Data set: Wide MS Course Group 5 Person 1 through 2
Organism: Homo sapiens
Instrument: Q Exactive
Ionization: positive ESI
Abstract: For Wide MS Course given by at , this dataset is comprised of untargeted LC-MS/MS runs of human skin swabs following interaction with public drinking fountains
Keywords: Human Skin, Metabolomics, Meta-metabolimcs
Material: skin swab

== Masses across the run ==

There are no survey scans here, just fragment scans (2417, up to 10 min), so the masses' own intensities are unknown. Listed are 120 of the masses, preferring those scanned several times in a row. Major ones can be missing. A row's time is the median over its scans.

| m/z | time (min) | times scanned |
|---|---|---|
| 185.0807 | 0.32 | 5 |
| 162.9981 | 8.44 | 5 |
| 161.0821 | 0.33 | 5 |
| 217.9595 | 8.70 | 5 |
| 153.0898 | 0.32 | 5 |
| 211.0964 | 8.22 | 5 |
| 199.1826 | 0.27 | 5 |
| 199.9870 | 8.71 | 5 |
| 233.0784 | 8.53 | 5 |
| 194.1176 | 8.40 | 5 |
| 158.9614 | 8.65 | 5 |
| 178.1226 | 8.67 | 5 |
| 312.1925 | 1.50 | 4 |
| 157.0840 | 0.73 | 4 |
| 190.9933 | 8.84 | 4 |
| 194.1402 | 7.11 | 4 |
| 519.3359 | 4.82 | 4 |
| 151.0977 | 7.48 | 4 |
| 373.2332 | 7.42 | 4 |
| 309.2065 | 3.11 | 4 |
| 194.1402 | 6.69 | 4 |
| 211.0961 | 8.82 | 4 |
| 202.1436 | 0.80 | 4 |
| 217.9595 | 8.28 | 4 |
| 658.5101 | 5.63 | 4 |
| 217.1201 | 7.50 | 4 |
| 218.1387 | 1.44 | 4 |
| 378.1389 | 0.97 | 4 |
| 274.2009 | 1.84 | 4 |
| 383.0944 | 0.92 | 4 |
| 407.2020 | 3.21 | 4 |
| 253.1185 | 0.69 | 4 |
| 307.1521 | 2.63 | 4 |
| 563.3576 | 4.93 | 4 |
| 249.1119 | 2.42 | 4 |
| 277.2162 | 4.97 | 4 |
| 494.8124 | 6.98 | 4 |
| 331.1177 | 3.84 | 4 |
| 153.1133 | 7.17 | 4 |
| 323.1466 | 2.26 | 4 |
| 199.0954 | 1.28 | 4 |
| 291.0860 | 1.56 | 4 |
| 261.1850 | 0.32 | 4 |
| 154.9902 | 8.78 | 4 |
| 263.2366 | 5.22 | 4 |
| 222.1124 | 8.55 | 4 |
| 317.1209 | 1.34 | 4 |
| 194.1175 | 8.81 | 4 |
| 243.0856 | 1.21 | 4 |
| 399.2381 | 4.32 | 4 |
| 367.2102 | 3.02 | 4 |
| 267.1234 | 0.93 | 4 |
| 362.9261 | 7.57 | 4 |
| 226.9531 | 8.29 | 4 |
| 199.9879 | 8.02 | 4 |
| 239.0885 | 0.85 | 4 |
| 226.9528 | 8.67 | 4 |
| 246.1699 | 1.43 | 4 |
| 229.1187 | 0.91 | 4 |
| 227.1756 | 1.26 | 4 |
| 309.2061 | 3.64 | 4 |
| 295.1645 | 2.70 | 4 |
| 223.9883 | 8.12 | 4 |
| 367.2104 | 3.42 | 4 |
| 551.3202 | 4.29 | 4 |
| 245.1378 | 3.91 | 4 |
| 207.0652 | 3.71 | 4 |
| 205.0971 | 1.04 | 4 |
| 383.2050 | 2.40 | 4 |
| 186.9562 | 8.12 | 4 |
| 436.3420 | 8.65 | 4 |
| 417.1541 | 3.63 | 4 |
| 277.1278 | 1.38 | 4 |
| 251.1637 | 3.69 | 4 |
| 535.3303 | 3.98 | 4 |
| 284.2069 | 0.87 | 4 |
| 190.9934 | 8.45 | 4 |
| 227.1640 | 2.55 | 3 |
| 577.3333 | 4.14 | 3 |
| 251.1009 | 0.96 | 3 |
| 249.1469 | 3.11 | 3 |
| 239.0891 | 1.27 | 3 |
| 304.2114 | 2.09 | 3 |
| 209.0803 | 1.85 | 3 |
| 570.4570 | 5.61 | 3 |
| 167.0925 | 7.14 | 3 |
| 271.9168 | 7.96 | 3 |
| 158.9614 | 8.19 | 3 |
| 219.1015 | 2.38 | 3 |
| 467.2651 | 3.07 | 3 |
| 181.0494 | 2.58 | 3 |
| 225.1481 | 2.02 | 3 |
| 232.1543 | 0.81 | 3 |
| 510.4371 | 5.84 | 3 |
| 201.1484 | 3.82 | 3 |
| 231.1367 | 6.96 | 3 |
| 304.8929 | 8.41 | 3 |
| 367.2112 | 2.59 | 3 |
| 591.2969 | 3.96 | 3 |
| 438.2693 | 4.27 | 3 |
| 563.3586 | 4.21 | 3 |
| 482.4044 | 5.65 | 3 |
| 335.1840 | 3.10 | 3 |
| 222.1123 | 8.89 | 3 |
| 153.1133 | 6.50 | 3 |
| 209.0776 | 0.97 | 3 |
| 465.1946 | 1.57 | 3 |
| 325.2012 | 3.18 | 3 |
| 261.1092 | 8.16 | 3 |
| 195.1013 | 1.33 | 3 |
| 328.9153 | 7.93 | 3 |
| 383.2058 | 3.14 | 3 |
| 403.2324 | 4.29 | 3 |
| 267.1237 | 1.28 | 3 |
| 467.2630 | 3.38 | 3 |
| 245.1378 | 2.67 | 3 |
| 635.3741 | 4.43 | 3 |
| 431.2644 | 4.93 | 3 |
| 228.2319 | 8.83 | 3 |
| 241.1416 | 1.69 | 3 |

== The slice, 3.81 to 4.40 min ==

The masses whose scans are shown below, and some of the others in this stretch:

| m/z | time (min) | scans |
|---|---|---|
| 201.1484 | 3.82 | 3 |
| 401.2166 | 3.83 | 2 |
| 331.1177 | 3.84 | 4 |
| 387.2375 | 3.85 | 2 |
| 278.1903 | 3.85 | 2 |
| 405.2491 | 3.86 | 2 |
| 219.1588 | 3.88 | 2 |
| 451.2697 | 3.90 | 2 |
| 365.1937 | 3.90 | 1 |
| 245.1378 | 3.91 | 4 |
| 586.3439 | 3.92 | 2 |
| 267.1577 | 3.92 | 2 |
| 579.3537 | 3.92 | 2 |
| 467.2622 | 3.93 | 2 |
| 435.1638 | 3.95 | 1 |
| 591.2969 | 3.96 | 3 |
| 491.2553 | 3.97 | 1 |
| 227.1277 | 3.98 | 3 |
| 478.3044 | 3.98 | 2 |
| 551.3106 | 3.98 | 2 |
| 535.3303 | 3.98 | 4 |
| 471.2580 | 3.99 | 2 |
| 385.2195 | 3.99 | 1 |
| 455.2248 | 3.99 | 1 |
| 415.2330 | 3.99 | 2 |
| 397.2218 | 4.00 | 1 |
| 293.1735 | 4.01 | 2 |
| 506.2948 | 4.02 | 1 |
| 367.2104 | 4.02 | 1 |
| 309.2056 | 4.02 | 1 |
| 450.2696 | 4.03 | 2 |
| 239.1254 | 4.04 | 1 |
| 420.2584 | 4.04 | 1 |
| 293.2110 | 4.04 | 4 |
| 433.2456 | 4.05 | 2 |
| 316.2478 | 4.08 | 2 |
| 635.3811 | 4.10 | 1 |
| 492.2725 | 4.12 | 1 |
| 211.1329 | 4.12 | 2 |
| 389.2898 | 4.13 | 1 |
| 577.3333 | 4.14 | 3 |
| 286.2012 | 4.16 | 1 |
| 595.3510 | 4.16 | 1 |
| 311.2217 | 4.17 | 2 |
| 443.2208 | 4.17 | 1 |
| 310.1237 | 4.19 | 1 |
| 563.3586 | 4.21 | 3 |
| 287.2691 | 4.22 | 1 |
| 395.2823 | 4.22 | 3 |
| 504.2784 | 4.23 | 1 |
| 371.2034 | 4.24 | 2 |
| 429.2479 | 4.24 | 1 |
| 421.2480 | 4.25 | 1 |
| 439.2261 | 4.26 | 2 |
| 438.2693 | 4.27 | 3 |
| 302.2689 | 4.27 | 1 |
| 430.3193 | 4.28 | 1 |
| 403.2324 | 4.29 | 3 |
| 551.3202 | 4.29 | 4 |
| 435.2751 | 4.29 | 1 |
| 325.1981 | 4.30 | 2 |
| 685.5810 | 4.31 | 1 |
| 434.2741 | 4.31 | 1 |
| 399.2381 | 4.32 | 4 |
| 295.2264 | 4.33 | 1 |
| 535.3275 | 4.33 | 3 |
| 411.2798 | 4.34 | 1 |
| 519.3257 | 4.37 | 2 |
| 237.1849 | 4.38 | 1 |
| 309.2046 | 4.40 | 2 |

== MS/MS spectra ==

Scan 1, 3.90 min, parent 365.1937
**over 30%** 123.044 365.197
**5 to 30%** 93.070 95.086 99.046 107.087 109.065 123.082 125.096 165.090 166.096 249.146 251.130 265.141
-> Ion formula probably C20H29O6+. Confidence 0.74.
Peak assignments: 365.197 C20H29O6+ precursor; 165.090 C10H13O2+; 123.044 C7H7O2+; 109.065 C7H9O+; 95.086 C7H11+; 93.070 C7H9+

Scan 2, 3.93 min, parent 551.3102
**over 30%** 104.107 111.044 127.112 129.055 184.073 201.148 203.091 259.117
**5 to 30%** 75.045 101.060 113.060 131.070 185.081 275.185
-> Low-mass fragments fit 113.060 C6H9O2+, 111.044 C6H7O2+, 104.107 C5H14NO+, 101.060 C5H9O2+, 75.045 C3H7O2+. Commonly read as 104.107 (choline), though other structures fit. Formula candidates: C32H43N2O6+ 0.15.

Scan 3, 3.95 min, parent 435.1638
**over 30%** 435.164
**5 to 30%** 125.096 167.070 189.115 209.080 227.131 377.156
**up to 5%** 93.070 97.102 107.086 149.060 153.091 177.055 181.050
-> Ion formula probably C22H27O9+. This ion alone may not settle the call. Confidence 0.78.
Peak assignments: 435.164 C22H27O9+ precursor; 209.080 C11H13O4+; 181.050 C9H9O4+; 177.055 C10H9O3+; 167.070 C9H11O3+; 153.091 C9H13O2+; 149.060 C9H9O2+; 107.086 C8H11+; 97.102 C7H13+; 93.070 C7H9+

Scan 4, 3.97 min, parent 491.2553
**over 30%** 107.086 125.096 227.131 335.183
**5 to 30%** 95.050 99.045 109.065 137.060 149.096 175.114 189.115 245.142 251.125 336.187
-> Low-mass fragments fit 109.065 C7H9O+, 107.086 C8H11+, 99.045 C5H7O2+, 95.050 C6H7O+.

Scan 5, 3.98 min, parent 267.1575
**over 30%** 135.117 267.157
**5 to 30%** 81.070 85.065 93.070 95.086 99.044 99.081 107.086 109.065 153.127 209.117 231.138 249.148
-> Precursor loses H2O to 249.148, 2 H2O to 231.138. Formula candidates: C15H23O4+ 0.83. Assuming C15H23O4+: peaks explained: 249.148 C15H21O3+, 231.138 C15H19O2+, 209.117 C12H17O3+, 153.127 C10H17O+, 135.117 C10H15+, 109.065 C7H9O+, 107.086 C8H11+, 99.081 C6H11O+, 99.044 C5H7O2+, 95.086 C7H11+, 93.070 C7H9+, 85.065 C5H9O+, 81.070 C6H9+.

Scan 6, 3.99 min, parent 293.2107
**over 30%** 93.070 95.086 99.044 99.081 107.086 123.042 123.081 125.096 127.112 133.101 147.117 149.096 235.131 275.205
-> C18H29O3+; most likely C18H28O3 as [M+H]+. No structure assigned. Confidence 0.84.
Peak assignments: 149.096 C10H13O+; 147.117 C11H15+; 133.101 C10H13+; 127.112 C8H15O+; 107.086 C8H11+; 99.081 C6H11O+; 99.044 C5H7O2+; 95.086 C7H11+; 93.070 C7H9+

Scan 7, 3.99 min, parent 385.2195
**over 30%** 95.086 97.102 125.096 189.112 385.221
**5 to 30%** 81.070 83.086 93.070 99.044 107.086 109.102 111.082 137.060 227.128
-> Low-mass fragments fit 109.102 C8H13+, 107.086 C8H11+, 99.044 C5H7O2+, 97.102 C7H13+, 95.086 C7H11+, 93.070 C7H9+, 83.086 C6H11+, 81.070 C6H9+. Formula candidates: C18H34NaO7+ 0.17.

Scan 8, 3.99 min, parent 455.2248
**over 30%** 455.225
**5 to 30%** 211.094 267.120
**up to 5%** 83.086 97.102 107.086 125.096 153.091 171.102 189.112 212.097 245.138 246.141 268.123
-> Ion formula probably C21H36NaO9+.
Peak assignments: 455.225 C21H36NaO9+ precursor; 267.120 C12H20NaO5+; 245.138 C12H21O5+; 211.094 C9H16NaO4+; 189.112 C9H17O4+; 171.102 C9H15O3+; 107.086 C8H11+; 97.102 C7H13+; 83.086 C6H11+

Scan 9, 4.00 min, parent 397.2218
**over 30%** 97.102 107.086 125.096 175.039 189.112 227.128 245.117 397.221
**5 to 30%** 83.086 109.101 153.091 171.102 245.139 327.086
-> Ion formula probably C21H33O7+. May be an in-source fragment. Confidence 0.75.
Peak assignments: 397.221 C21H33O7+ precursor; 245.139 C12H21O5+; 227.128 C12H19O4+; 189.112 C9H17O4+; 175.039 C10H7O3+; 171.102 C9H15O3+; 153.091 C9H13O2+; 109.101 C8H13+; 107.086 C8H11+; 97.102 C7H13+; 83.086 C6H11+

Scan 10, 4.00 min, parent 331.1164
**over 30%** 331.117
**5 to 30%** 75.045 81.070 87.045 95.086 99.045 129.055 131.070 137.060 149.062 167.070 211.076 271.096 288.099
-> C18H19O6+; most likely C18H18O6 as [M+H]+. No structure assigned. Confidence 0.77.
Peak assignments: 331.117 C18H19O6+ precursor; 288.099 C16H16O5+•; 271.096 C16H15O4+ (loss of C2H4O2); 211.076 C14H11O2+; 167.070 C9H11O3+; 137.060 C8H9O2+; 131.070 C6H11O3+; 129.055 C6H9O3+; 99.045 C5H7O2+; 95.086 C7H11+; 87.045 C4H7O2+; 81.070 C6H9+; 75.045 C3H7O2+

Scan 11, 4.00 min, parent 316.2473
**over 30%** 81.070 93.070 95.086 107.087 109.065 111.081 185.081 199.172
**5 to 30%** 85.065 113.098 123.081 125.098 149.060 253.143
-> C17H34NO4+; most likely C17H30O4 as [M+NH4]+. No structure assigned. Confidence 0.78.
Peak assignments: 149.060 C9H9O2+; 111.081 C7H11O+; 109.065 C7H9O+; 95.086 C7H11+; 93.070 C7H9+; 85.065 C5H9O+; 81.070 C6H9+

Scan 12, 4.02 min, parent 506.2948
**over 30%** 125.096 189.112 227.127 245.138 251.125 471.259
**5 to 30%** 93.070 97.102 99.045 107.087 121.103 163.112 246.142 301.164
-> Ion formula probably C24H44NO10+. Confidence 0.56.
Peak assignments: 471.259 C24H39O9+ (loss of H2O + NH3); 301.164 C15H25O6+; 245.138 C12H21O5+; 227.127 C12H19O4+; 189.112 C9H17O4+; 163.112 C11H15O+; 99.045 C5H7O2+; 97.102 C7H13+; 93.070 C7H9+

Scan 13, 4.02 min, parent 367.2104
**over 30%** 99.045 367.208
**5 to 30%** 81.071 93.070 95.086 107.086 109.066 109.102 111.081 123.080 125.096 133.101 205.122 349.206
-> Low-mass fragments fit 133.101 C10H13+, 111.081 C7H11O+, 109.102 C8H13+, 107.086 C8H11+, 99.045 C5H7O2+, 95.086 C7H11+, 93.070 C7H9+, 81.071 C6H9+. Formula candidates: C20H31O6+ 0.39.

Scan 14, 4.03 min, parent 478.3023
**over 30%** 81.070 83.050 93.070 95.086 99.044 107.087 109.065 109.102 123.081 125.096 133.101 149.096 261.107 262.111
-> Ion formula probably C23H44NO9+. Confidence 0.58.
Peak assignments: 149.096 C10H13O+; 133.101 C10H13+; 109.102 C8H13+; 109.065 C7H9O+; 99.044 C5H7O2+; 95.086 C7H11+; 93.070 C7H9+; 83.050 C5H7O+; 81.070 C6H9+

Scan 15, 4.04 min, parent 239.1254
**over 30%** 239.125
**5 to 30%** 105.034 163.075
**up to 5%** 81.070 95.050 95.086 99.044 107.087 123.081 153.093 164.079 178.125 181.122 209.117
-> C11H20NaO4+; most likely C11H20O4 as [M+Na]+. No structure assigned. This ion alone may not settle the call. Confidence 0.92.
Peak assignments: 239.125 C11H20NaO4+ precursor; 181.122 C11H17O2+; 105.034 C7H5O+; 99.044 C5H7O2+; 95.086 C7H11+; 95.050 C6H7O+; 81.070 C6H9+

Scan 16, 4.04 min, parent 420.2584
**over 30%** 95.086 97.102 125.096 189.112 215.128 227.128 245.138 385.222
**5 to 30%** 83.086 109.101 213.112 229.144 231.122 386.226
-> Ion formula probably C20H38NO8+.
Peak assignments: 385.222 C20H33O7+ (loss of H2O + NH3); 245.138 C12H21O5+; 231.122 C11H19O5+; 229.144 C12H21O4+; 227.128 C12H19O4+; 215.128 C11H19O4+; 213.112 C11H17O4+; 189.112 C9H17O4+; 109.101 C8H13+; 97.102 C7H13+; 95.086 C7H11+; 83.086 C6H11+

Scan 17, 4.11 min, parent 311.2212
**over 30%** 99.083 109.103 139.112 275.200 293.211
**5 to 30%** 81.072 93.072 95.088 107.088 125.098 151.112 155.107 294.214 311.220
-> The ion is C18H31O4+. This scan alone may not settle the call. Confidence 0.97.
Peak assignments: 311.220 C18H31O4+ precursor; 293.211 C18H29O3+ (loss of H2O); 275.200 C18H27O2+ (loss of 2 H2O); 155.107 C9H15O2+; 151.112 C10H15O+; 139.112 C9H15O+

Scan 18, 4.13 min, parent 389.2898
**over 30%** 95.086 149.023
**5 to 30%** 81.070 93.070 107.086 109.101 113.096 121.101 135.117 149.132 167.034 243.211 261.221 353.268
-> Precursor loses 2 H2O to 353.268. Low-mass fragments fit 149.132 C11H17+, 135.117 C10H15+, 121.101 C9H13+, 113.096 C7H13O+, 109.101 C8H13+, 107.086 C8H11+, 95.086 C7H11+, 93.070 C7H9+, 81.070 C6H9+.

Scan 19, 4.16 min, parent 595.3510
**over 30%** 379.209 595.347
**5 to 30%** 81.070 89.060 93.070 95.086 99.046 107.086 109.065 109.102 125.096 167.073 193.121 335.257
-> Low-mass fragments fit 109.102 C8H13+, 109.065 C7H9O+, 107.086 C8H11+, 95.086 C7H11+, 93.070 C7H9+, 89.060 C4H9O2+, 81.070 C6H9+. Commonly read as 89.060 (polyethylene glycol unit), though other structures fit.

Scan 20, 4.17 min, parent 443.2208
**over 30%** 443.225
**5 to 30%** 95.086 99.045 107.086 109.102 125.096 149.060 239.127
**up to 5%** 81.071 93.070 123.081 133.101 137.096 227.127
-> Formula candidates: C29H31O4+ 0.73. Assuming C29H31O4+: fragments: 239.127 C13H19O4+, 227.127 C12H19O4+, 149.060 C9H9O2+, 137.096 C9H13O+, 133.101 C10H13+, 109.102 C8H13+, 107.086 C8H11+, 99.045 C5H7O2+, 95.086 C7H11+, 93.070 C7H9+, 81.071 C6H9+.

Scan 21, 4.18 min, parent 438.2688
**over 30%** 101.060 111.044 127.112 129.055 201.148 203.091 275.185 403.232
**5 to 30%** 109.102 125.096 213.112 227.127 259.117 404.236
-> C20H40NO9+; most likely C20H36O9 as [M+NH4]+. No structure assigned. Confidence 0.98.
Peak assignments: 403.232 C20H35O8+ (loss of H2O + NH3); 275.185 C14H27O5+; 227.127 C12H19O4+; 213.112 C11H17O4+; 203.091 C9H15O5+; 201.148 C11H21O3+; 129.055 C6H9O3+; 127.112 C8H15O+; 111.044 C6H7O2+; 109.102 C8H13+; 101.060 C5H9O2+

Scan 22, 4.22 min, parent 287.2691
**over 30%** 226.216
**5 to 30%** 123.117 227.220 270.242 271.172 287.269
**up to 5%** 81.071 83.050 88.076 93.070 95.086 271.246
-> C16H35N2O2+; most likely C16H34N2O2 as [M+H]+. No structure assigned. Confidence 0.99.
Peak assignments: 287.269 C16H35N2O2+ precursor; 270.242 C16H32NO2+ (loss of NH3); 226.216 C14H28NO+ (loss of C2H7NO); 123.117 C9H15+; 93.070 C7H9+
Ranked candidates for C16H34N2O2 [M+H]+: N-[2-(2-hydroxyethylamino)ethyl]dodecanamide, CCCCCCCCCCCC(=O)NCCNCCO 0.24; not listed 0.76

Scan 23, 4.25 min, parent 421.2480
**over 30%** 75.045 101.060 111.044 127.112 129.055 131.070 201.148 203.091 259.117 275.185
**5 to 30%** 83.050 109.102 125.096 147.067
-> Low-mass fragments fit 111.044 C6H7O2+, 109.102 C8H13+, 101.060 C5H9O2+, 83.050 C5H7O+, 75.045 C3H7O2+.

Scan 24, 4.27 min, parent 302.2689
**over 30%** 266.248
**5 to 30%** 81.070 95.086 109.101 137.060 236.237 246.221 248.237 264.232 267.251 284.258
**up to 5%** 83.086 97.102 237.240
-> C17H36NO3+; most likely C17H35NO3 as [M+H]+. No structure assigned. Confidence 0.98.
Peak assignments: 284.258 C17H34NO2+ (loss of H2O); 266.248 C17H32NO+ (loss of 2 H2O); 248.237 C17H30N+ (loss of 3 H2O); 236.237 C16H30N+; 109.101 C8H13+; 97.102 C7H13+; 95.086 C7H11+; 83.086 C6H11+; 81.070 C6H9+

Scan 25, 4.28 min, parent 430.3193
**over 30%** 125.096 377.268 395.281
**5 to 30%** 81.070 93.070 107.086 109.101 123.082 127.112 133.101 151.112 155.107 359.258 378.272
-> Precursor loses H2O + NH3 to 395.281. Low-mass fragments fit 133.101 C10H13+, 109.101 C8H13+, 107.086 C8H11+, 93.070 C7H9+, 81.070 C6H9+.

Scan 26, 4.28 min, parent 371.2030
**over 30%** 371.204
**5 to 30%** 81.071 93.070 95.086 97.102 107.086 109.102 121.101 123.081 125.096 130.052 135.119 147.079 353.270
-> Low-mass fragments fit 121.101 C9H13+, 109.102 C8H13+, 107.086 C8H11+, 97.102 C7H13+, 95.086 C7H11+, 93.070 C7H9+.

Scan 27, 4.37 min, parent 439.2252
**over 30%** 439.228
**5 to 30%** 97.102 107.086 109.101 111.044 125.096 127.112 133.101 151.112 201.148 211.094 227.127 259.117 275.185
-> Low-mass fragments fit 133.101 C10H13+, 111.044 C6H7O2+, 109.101 C8H13+, 107.086 C8H11+, 97.102 C7H13+. Formula candidates: C23H36O6P+ 0.20.

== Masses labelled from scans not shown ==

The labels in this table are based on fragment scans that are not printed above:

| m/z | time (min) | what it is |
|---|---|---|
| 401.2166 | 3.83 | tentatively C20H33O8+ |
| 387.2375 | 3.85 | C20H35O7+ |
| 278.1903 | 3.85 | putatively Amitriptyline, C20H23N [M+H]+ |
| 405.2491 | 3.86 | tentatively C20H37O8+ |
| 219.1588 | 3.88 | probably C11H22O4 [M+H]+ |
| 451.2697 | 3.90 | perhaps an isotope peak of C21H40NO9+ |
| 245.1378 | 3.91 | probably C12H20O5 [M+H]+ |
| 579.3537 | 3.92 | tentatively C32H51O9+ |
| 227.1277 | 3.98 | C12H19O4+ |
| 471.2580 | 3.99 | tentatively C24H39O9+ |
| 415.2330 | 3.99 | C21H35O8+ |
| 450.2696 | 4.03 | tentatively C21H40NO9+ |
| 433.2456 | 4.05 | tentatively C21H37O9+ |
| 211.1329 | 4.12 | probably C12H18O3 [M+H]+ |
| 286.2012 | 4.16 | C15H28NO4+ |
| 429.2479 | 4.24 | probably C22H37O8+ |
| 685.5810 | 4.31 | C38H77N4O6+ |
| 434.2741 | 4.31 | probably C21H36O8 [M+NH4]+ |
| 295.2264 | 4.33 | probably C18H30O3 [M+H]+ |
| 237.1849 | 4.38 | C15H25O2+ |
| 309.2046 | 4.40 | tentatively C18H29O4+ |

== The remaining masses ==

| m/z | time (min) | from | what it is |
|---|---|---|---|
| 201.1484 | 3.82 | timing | probably [M+H-H2O]+ of the molecule that gives 219.1588 (C11H22O4) |
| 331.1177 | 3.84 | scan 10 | probably C18H18O6 [M+H]+ |
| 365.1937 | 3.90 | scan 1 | tentatively C20H29O6+ |
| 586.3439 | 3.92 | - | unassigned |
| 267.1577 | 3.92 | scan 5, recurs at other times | unassigned (perhaps background, or a peak's tail) |
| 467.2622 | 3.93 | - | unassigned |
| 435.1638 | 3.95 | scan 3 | tentatively C22H27O9+ |
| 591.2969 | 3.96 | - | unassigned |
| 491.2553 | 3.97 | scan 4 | unassigned |
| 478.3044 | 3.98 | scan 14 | tentatively C23H44NO9+ |
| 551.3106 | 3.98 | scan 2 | unassigned |
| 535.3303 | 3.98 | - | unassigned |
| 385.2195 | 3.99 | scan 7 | unassigned |
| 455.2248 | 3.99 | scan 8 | tentatively C21H36NaO9+ |
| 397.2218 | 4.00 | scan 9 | tentatively C21H33O7+ |
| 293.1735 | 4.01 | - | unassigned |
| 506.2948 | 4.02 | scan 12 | tentatively C24H44NO10+ |
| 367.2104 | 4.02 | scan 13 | unassigned |
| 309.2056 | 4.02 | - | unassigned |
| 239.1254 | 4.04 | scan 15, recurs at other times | probably C11H20O4 [M+Na]+ (perhaps background, or a peak's tail) |
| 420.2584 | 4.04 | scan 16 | tentatively C20H38NO8+ |
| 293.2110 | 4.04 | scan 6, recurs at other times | probably C18H28O3 [M+H]+ (perhaps background, or a peak's tail) |
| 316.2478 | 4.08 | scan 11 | probably C17H30O4 [M+NH4]+ |
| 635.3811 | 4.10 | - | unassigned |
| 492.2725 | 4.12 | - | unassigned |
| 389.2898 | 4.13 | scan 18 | unassigned |
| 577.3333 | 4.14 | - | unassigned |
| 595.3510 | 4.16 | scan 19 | unassigned |
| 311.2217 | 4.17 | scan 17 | probably C18H31O4+ |
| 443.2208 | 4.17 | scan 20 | unassigned |
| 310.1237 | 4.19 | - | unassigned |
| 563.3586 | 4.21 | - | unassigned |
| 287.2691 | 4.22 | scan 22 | probably C16H34N2O2 [M+H]+ |
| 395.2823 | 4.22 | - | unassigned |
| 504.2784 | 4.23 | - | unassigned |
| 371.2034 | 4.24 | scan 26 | unassigned |
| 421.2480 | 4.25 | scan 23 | unassigned |
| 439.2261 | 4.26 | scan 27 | unassigned |
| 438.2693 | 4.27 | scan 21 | probably C20H36O9 [M+NH4]+ |
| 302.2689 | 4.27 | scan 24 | probably C17H35NO3 [M+H]+ |
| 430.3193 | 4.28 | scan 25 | unassigned |
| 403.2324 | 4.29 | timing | probably [M+H-H2O]+ of the molecule that gives 438.2693 (C20H36O9) |
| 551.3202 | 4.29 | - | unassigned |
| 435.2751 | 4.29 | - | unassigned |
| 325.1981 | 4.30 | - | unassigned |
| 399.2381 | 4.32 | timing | probably [M+H-H2O]+ of the molecule that gives 434.2741 (C21H36O8) |
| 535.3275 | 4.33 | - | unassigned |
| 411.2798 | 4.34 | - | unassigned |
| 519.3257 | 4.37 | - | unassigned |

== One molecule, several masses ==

- At 3.88 min, 2 masses probably come from one molecule, C11H22O4: 219.1588 [M+H]+ and 201.1484 [M+H-H2O]+.
- At 4.27 min, 2 masses probably come from one molecule, C20H36O9: 438.2693 [M+NH4]+ and 403.2324 [M+H-H2O]+.
- At 4.31 min, 2 masses probably come from one molecule, C21H36O8: 434.2741 [M+NH4]+ and 399.2381 [M+H-H2O]+.